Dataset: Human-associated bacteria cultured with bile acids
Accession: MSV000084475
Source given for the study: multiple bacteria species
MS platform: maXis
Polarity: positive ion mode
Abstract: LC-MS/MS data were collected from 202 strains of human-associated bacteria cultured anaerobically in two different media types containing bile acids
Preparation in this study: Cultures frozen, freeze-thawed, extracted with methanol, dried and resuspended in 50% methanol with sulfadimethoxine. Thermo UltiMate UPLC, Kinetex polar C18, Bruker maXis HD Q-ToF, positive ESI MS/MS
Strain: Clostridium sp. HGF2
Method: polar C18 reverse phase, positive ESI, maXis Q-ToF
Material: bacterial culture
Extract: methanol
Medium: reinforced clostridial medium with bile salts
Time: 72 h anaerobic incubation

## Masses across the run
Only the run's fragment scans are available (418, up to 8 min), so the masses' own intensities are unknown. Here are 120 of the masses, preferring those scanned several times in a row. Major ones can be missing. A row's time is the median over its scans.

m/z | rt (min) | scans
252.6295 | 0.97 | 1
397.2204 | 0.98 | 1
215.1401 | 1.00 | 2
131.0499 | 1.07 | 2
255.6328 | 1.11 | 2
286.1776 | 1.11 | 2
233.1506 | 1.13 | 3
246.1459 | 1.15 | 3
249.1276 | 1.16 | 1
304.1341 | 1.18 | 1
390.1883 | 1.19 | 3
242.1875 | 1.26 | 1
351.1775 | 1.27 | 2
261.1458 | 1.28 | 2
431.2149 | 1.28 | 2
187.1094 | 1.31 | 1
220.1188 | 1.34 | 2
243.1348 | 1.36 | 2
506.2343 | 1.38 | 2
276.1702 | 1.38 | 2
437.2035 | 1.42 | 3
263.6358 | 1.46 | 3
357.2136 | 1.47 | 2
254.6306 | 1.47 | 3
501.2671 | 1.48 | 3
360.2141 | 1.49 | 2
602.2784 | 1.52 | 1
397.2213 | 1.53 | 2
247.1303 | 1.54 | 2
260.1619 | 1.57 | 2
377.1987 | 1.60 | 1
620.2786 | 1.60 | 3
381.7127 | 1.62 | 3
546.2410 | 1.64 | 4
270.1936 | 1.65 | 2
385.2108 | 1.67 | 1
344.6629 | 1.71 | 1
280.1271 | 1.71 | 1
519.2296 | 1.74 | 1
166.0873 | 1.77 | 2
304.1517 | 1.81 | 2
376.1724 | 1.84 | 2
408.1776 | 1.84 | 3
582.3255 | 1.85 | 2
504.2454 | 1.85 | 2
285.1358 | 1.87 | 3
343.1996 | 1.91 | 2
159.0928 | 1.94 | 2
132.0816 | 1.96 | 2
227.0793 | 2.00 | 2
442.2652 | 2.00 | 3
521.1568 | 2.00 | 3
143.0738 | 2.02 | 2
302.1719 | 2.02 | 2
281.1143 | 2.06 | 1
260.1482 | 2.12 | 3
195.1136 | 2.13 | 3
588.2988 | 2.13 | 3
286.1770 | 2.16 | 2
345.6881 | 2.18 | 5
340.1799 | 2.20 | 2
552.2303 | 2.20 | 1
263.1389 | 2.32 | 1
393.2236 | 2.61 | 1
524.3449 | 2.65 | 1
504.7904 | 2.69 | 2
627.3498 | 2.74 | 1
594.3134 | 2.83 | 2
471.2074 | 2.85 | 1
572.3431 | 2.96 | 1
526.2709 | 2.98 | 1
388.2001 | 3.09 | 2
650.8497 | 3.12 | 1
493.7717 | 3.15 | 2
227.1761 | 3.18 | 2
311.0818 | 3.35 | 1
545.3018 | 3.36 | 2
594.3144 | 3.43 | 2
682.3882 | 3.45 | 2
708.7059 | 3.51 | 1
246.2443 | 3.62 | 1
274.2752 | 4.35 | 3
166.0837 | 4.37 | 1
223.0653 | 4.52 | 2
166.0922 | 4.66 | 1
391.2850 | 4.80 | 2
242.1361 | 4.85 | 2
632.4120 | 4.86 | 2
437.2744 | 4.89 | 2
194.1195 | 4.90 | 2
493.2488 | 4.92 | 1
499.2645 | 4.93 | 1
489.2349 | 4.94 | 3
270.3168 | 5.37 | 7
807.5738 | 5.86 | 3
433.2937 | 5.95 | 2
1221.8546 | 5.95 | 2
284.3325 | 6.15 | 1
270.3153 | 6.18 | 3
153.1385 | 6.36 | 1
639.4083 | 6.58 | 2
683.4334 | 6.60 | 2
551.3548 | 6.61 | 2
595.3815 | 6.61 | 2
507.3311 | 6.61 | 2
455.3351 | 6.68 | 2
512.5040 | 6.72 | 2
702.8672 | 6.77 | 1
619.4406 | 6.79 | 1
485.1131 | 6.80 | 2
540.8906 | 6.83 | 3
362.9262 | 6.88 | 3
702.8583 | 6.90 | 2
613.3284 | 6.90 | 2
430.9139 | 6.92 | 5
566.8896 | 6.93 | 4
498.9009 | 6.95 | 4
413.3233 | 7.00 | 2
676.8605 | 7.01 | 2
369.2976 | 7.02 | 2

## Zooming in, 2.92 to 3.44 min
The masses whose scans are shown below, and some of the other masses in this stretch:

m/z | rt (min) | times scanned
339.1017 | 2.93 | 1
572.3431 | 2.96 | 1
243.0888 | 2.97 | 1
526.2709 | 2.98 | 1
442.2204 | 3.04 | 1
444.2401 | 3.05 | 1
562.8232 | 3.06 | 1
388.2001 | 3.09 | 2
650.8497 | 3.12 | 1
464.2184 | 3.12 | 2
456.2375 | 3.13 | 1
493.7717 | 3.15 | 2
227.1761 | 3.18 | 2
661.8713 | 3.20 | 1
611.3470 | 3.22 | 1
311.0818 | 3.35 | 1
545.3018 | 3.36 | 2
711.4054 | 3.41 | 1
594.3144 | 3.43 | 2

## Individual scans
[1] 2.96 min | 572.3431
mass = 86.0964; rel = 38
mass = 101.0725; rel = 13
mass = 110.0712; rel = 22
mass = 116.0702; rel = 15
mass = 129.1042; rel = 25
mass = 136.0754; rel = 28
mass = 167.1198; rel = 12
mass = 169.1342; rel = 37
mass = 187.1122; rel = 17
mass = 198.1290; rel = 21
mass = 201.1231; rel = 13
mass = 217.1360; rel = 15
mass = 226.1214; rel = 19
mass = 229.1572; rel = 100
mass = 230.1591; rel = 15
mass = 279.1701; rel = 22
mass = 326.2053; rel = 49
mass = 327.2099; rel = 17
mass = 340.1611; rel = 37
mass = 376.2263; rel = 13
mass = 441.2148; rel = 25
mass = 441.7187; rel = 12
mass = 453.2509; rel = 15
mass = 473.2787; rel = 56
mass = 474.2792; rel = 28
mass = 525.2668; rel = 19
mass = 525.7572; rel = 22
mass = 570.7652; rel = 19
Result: Ion formula probably C30H46N5O6+. This scan alone may not settle the call.
Peak assignments:
  453.2509 = C25H33N4O4+
  441.2148 = C23H29N4O5+
  376.2263 = C25H30NO2+
  340.1611 = C14H22N5O5+
  326.2053 = C11H28N5O6+
  279.1701 = C15H23N2O3+
  229.1572 = C14H19N3+•
  201.1231 = C9H17N2O3+
  187.1122 = C13H15O+
  169.1342 = C9H17N2O+
  136.0754 = C8H10NO+
  116.0702 = C5H10NO2+
  110.0712 = C5H8N3+
  86.0964 = C5H12N+

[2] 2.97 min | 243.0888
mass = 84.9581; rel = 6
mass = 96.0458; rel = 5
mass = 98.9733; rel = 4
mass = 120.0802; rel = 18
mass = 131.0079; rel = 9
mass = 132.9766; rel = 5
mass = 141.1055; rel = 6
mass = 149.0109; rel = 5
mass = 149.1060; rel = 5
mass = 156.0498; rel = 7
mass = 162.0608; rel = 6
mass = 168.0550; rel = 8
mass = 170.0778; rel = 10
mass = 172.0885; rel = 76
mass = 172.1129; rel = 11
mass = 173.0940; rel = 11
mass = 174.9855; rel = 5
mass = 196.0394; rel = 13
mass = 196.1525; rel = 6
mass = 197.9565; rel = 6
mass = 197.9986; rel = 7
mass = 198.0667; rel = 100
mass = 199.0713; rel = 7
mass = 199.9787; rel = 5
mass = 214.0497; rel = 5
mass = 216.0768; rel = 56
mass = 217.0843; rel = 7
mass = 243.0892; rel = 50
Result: Tentatively lumichrome, Cc1cc2nc3[nH]c(=O)[nH]c(=O)c3nc2cc1C (C12H10N4O2, [M+H]+). Likely class: Pteridines and derivatives. This scan alone may not settle the call.
Ranked candidates for C12H10N4O2 [M+H]+:
  0.52 lumichrome, Cc1cc2nc3[nH]c(=O)[nH]c(=O)c3nc2cc1C
  0.48 none of these
Peak assignments:
  243.0892 = precursor
  216.0768 = C11H10N3O2+
  198.0667 = C11H8N3O+
  168.0550 = C10H6N3+

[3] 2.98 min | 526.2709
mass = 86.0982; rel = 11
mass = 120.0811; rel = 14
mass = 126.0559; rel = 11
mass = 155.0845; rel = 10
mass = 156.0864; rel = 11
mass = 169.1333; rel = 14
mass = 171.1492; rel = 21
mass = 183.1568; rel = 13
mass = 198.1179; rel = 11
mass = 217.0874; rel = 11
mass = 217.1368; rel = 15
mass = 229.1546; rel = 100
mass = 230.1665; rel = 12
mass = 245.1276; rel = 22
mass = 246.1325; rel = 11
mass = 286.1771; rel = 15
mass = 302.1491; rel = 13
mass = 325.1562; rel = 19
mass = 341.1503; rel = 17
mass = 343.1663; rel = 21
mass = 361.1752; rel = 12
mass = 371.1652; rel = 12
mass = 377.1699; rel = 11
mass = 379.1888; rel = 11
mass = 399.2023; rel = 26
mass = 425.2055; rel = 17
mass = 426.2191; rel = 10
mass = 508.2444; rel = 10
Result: Low-mass fragments fit 126.0559 C6H8NO2+, 120.0811 C8H10N+. Formula: undetermined. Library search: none.

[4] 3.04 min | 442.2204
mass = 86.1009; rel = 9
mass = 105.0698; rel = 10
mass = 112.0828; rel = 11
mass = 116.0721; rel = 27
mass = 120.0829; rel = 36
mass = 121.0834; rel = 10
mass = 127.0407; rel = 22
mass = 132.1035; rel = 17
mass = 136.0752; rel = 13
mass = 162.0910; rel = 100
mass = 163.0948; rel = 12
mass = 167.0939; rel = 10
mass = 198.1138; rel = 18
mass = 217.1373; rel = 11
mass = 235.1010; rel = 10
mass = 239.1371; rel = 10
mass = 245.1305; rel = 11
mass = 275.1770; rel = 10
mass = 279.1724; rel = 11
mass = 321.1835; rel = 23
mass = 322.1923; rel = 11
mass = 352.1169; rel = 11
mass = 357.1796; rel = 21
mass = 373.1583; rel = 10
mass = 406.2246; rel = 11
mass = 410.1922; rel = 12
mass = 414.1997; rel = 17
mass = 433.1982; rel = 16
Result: Neutral losses: CH4O to 410.1922. Low-mass fragments fit 105.0698 C8H9+. Formula: undetermined. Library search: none.

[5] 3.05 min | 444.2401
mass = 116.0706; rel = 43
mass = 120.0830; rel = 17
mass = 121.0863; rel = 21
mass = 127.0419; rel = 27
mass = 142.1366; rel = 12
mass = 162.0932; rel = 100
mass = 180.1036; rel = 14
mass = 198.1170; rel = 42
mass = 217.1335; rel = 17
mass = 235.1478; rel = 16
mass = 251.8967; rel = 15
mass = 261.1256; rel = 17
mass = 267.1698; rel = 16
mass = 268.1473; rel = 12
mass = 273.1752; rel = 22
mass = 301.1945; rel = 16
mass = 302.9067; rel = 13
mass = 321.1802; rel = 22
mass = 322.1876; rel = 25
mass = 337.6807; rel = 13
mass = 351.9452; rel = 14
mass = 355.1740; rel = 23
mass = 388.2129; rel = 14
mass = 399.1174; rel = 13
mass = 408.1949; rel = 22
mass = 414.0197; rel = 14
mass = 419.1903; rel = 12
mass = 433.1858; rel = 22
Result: Low-mass fragments fit 121.0863 C5H13O3+, 116.0706 C5H10NO2+. Formula: undetermined. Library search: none.

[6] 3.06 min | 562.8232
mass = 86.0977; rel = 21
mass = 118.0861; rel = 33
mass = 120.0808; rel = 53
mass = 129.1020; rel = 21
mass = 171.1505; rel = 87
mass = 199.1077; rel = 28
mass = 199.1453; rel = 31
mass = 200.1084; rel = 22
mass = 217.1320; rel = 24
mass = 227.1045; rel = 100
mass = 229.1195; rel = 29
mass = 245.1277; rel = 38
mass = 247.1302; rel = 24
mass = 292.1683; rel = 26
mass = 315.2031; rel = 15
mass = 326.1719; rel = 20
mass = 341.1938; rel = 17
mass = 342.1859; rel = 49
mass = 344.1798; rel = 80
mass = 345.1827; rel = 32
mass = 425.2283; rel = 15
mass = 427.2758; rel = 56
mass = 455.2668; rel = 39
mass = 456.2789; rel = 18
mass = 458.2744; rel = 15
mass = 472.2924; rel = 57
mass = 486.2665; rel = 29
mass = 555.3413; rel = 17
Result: Low-mass fragments fit 120.0808 C8H10N+, 118.0861 C5H12NO2+. Formula: undetermined. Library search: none.

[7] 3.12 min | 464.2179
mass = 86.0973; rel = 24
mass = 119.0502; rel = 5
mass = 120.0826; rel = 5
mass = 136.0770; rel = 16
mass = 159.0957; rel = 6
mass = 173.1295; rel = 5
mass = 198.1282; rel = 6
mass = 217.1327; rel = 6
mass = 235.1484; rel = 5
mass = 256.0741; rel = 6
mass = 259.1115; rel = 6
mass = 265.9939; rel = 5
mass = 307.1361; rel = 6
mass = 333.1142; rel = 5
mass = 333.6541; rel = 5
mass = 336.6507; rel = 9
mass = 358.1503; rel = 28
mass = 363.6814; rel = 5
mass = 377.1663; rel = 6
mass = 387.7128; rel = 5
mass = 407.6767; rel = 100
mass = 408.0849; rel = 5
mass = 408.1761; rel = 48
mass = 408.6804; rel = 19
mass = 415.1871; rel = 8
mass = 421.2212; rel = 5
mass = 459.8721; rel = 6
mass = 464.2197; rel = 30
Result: Ion formula probably C26H30N3O5+. Much of the strong signal is not assigned to this ion.

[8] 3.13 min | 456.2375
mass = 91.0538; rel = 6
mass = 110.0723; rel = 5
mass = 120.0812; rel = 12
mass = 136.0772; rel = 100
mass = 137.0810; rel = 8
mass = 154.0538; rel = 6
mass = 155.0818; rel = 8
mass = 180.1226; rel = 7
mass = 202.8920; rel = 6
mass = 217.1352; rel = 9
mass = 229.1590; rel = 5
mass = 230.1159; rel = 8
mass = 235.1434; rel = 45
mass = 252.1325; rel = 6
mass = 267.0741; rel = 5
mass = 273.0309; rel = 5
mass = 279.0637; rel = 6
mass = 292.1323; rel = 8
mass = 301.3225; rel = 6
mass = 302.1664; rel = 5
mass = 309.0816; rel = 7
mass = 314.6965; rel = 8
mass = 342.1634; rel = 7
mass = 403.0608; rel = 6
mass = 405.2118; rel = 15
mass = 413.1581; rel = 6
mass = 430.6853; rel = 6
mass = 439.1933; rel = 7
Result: Low-mass fragments fit 120.0812 C8H10N+, 91.0538 C7H7+. Formula: undetermined. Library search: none.

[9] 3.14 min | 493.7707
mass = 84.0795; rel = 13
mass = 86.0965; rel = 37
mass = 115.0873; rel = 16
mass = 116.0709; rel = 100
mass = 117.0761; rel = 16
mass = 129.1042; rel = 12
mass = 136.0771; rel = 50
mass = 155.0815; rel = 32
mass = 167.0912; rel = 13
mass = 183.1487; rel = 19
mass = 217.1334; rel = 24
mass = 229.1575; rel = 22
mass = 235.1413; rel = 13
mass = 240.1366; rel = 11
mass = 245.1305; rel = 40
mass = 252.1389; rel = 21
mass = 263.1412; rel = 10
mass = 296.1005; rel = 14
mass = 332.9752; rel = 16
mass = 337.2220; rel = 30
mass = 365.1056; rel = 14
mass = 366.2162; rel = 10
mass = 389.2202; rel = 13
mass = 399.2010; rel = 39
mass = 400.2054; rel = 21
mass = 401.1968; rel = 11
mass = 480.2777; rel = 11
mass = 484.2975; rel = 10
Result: Low-mass fragments fit 116.0709 C5H10NO2+, 115.0873 C5H11N2O+, 86.0965 C5H12N+. Formula: undetermined. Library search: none.

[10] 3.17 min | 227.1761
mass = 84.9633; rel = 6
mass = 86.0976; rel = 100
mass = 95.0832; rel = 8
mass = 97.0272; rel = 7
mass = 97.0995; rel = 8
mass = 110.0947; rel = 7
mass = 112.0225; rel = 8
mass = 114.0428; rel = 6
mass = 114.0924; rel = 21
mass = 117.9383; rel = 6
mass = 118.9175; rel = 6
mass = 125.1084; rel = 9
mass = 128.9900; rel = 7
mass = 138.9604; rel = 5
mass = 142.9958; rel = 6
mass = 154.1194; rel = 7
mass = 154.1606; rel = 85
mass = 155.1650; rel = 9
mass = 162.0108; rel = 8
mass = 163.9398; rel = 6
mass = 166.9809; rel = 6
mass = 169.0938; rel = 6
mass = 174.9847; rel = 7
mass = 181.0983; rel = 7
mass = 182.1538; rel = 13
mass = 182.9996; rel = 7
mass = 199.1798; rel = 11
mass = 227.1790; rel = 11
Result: Ion formula C12H23N2O2+; adduct and structure open.

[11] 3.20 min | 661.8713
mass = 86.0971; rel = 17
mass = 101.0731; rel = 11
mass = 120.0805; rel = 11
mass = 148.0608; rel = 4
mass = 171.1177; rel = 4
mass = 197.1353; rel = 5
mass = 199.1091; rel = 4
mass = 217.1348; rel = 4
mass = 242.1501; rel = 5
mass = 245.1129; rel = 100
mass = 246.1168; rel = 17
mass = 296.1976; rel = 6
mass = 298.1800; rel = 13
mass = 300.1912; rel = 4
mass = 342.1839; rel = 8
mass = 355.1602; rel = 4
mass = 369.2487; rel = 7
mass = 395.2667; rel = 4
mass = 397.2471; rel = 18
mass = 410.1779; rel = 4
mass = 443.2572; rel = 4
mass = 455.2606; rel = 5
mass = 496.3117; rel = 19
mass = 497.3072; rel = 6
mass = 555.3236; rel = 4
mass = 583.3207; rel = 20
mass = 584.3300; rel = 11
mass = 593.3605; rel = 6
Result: Low-mass fragments fit 120.0805 C8H10N+, 86.0971 C5H12N+. Formula: undetermined. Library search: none.

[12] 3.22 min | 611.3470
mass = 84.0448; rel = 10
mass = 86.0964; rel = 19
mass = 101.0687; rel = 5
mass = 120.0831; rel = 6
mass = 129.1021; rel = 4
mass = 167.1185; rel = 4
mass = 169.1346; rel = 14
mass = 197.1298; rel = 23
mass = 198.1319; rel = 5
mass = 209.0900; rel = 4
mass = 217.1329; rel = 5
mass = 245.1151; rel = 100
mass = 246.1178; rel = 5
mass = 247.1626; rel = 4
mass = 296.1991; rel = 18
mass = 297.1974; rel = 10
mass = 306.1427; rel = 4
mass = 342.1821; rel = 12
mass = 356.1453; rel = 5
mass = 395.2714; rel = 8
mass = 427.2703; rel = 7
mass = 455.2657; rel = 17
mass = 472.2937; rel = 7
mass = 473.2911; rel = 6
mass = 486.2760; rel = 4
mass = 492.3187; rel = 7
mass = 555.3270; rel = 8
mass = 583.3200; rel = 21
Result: Low-mass fragments fit 86.0964 C5H12N+, 84.0448 C4H6NO+. Formula: undetermined. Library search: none.

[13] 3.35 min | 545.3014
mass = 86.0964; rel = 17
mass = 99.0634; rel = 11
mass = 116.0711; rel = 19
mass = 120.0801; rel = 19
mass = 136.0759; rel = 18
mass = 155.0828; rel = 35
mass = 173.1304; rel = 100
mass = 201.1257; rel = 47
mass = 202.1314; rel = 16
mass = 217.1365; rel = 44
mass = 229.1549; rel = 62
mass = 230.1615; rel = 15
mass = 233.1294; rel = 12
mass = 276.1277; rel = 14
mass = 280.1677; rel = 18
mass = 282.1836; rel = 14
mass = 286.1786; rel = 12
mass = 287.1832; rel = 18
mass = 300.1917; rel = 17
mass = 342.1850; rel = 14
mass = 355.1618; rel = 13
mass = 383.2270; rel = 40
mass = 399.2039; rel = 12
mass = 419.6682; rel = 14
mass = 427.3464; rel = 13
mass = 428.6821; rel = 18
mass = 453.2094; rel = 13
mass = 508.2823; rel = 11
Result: Low-mass fragments fit 136.0759 C8H10NO+, 120.0801 C8H10N+, 116.0711 C5H10NO2+, 86.0964 C5H12N+. Formula: undetermined. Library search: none.

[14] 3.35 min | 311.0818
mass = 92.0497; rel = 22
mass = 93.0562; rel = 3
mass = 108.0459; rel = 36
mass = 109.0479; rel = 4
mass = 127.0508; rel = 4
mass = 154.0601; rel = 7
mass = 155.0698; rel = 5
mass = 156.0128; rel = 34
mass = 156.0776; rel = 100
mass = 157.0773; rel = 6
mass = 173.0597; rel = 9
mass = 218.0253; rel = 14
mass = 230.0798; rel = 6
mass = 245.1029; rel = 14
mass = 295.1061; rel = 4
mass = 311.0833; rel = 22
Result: Likely Sulfadimethoxine, COc1cc(NS(=O)(=O)c2ccc(N)cc2)nc(OC)n1 (C12H14N4O4S, [M+H]+). Likely class: Benzene and substituted derivatives.
Ranked candidates for C12H14N4O4S [M+H]+:
  0.77 Sulfadimethoxine, COc1cc(NS(=O)(=O)c2ccc(N)cc2)nc(OC)n1
  0.09 sulphamoprine, COc1cc(OC)nc(NS(=O)(=O)c2ccc(N)cc2)n1
  0.05 Sulfadoxine, COc1ncnc(NS(=O)(=O)c2ccc(N)cc2)c1OC
  0.09 none of these
Peak assignments:
  311.0833 = precursor
  245.1029 = C12H13N4O2+
  218.0253 = C9H6N4OS+•
  156.0776 = C6H10N3O2+
  155.0698 = C8H11O3+
  154.0601 = C6H8N3O2+
  127.0508 = C5H7N2O2+
  92.0497 = C6H6N+

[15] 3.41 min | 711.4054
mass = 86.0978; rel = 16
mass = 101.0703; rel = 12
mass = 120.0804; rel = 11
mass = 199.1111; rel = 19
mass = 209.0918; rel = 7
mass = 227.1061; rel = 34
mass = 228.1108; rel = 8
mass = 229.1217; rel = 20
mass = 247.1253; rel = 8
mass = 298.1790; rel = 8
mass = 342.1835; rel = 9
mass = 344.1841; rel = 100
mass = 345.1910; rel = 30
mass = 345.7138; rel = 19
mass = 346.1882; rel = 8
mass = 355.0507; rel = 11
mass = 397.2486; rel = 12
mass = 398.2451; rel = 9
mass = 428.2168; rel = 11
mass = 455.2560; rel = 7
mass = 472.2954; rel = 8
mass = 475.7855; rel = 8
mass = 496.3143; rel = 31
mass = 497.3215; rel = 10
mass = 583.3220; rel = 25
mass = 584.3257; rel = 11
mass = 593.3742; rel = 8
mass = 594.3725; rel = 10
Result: Low-mass fragments fit 120.0804 C8H10N+, 101.0703 C4H9N2O+. Formula: undetermined. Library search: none.

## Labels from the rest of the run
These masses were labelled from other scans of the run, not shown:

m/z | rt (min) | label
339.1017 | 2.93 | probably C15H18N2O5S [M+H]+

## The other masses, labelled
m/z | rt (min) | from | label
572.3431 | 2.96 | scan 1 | tentatively C30H46N5O6+
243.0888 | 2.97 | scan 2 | tentatively lumichrome, C12H10N4O2 [M+H]+
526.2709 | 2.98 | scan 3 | unlabelled
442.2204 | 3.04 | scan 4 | unlabelled
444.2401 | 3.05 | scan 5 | unlabelled
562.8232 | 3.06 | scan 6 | unlabelled
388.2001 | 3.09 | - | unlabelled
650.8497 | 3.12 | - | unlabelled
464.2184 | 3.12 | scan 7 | tentatively C26H30N3O5+ (the spectrum may be mixed)
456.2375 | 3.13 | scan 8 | unlabelled
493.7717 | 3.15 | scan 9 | unlabelled
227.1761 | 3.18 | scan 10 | probably C12H23N2O2+
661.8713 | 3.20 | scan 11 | unlabelled
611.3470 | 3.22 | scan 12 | unlabelled
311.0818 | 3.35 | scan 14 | likely Sulfadimethoxine, C12H14N4O4S [M+H]+, often an added standard
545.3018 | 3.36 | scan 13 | unlabelled
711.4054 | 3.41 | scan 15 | unlabelled
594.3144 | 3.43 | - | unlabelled